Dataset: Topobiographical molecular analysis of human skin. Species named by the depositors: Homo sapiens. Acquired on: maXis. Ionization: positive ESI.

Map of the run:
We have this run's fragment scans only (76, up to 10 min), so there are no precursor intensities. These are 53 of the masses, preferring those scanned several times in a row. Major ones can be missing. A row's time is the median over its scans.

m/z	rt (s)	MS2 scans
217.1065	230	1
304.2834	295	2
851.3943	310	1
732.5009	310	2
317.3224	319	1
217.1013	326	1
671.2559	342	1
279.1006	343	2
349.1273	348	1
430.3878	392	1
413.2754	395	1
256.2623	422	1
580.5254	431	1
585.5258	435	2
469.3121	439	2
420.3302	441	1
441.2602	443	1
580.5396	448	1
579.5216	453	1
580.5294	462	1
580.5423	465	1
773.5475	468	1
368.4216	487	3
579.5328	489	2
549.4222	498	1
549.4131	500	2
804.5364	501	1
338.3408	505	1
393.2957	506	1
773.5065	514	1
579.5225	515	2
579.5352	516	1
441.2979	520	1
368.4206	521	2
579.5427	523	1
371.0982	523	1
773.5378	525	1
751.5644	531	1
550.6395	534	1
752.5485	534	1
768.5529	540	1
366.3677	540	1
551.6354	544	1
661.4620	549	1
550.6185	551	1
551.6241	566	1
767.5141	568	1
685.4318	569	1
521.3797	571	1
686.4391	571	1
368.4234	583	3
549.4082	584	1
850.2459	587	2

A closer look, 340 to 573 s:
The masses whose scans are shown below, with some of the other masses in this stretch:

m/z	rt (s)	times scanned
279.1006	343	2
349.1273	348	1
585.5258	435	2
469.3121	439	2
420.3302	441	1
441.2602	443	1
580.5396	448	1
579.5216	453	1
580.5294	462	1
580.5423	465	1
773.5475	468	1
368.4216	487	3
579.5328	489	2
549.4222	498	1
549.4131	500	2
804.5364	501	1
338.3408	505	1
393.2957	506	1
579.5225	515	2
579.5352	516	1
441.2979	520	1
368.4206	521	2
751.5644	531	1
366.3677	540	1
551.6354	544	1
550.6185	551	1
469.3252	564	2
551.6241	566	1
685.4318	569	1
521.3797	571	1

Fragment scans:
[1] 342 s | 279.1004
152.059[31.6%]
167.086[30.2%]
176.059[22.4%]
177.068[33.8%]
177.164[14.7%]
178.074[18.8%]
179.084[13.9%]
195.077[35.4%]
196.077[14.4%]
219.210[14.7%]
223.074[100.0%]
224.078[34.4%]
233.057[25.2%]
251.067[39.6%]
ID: Ion formula probably C18H15O3+. Confidence 0.53.
Fragment ions: 167.086 = C13H11+ | 177.068 = C14H9+ | 179.084 = C14H11+ | 195.077 = C14H11O+ (C4H4O2 lost) | 223.074 = C15H11O2+ (C3H4O lost) | 233.057 = C16H9O2+ (C2H6O lost) | 251.067 = C16H11O3+ (C2H4 lost)

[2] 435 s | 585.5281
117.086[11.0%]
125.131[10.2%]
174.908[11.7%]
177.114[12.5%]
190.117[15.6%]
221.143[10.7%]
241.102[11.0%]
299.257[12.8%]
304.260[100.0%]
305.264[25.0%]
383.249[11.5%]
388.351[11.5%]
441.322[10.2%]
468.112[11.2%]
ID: Tentatively the lipid FA 18:1 amide (C18H35NO, [2M+Na]+). This ion alone may not settle the call. Confidence 0.52.
Fragment ions: 125.131 = C9H17+ | 190.117 = C10H17NNaO+

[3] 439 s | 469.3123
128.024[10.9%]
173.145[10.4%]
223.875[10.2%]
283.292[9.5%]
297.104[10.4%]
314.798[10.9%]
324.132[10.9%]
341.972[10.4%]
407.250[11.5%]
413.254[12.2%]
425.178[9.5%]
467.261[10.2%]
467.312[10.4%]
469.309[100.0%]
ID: Ion formula probably C24H46NaO7+. This ion alone may not settle the call.

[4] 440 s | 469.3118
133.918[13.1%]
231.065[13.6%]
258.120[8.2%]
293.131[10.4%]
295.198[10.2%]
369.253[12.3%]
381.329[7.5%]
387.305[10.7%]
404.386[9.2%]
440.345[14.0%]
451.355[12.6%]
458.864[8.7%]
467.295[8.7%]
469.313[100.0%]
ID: Ion formula probably C24H46NaO7+. This ion alone may not settle the call.

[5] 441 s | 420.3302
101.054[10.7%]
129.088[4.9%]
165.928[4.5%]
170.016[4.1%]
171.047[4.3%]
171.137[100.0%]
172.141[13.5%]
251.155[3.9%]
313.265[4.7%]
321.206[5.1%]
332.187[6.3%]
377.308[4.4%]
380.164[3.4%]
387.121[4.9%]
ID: Ion formula probably C22H46NO6+. Confidence 0.59.
Fragment ions: 171.137 = C10H19O2+

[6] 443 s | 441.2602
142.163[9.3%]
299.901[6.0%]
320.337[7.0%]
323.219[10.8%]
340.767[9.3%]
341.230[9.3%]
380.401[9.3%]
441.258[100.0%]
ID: Ion formula probably C22H42KO6+. This ion alone may not settle the call.

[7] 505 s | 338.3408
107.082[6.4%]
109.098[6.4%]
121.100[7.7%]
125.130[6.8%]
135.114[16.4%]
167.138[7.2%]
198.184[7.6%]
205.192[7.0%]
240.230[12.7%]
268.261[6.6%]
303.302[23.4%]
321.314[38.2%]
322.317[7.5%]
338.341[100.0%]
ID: Tentatively the lipid FA 22:1 amide (C22H43NO, [M+H]+). Confidence 0.57.
Fragment ions: 121.100 = C9H13+ | 125.130 = C9H17+ | 135.114 = C10H15+ | 198.184 = C12H24NO+ | 240.230 = C15H30NO+ (C7H14 lost) | 268.261 = C17H34NO+ (C5H10 lost) | 303.302 = C22H39+ (H2O + NH3 lost) | 321.314 = C22H41O+ (NH3 lost) | 338.341 = C22H44NO+ (precursor)

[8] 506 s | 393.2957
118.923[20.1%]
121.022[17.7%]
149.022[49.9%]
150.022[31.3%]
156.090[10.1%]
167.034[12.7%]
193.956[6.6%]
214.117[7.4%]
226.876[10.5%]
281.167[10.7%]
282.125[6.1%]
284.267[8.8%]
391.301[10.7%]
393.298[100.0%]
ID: The ion is C22H42NaO4+. This ion alone may not settle the call.

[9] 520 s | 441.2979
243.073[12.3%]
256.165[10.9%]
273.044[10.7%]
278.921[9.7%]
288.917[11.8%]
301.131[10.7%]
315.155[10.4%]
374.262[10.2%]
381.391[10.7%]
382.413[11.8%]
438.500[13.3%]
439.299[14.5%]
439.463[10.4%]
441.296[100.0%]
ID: Ion formula probably C26H42NaO4+. This ion alone may not settle the call.

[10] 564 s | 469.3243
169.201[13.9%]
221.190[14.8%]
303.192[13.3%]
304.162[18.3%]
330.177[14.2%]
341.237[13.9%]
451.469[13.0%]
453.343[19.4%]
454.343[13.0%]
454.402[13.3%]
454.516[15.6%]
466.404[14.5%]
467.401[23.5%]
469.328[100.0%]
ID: Ion formula probably C28H46NaO4+. This ion alone may not settle the call. Some main peaks are unassigned, so the spectrum may be mixed.

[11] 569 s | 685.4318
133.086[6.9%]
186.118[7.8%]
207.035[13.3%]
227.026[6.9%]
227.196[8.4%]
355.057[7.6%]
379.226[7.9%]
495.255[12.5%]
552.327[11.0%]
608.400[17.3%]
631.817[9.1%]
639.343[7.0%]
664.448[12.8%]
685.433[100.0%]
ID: Ion formula probably C42H63NaO4P+. This ion alone may not settle the call.

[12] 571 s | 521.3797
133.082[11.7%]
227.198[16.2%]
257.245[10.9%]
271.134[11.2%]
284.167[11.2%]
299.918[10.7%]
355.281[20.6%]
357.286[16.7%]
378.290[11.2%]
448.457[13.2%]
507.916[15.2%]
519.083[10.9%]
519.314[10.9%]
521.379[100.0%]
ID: The ion is C29H54NaO6+. This ion alone may not settle the call. Some main peaks are unassigned, so the spectrum may be mixed.

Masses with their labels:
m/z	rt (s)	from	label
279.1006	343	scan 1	tentatively C18H15O3+
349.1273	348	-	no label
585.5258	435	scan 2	tentatively FA 18:1 amide, C18H35NO [2M+Na]+, usually a lab contaminant
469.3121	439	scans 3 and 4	tentatively C24H46NaO7+
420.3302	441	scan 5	tentatively C22H46NO6+
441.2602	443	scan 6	tentatively C22H42KO6+
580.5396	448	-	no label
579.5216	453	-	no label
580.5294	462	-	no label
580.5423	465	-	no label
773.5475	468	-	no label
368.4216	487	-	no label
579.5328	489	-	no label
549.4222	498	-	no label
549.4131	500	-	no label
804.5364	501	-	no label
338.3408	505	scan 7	tentatively FA 22:1 amide, C22H43NO [M+H]+, usually a lab contaminant
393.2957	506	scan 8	probably C22H42NaO4+
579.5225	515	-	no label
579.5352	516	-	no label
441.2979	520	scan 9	tentatively C26H42NaO4+
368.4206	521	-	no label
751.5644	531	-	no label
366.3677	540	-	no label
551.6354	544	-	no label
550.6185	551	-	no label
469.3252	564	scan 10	tentatively C28H46NaO4+ (the spectrum may be mixed)
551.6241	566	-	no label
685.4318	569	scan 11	tentatively C42H63NaO4P+
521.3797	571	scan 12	probably C29H54NaO6+ (the spectrum may be mixed)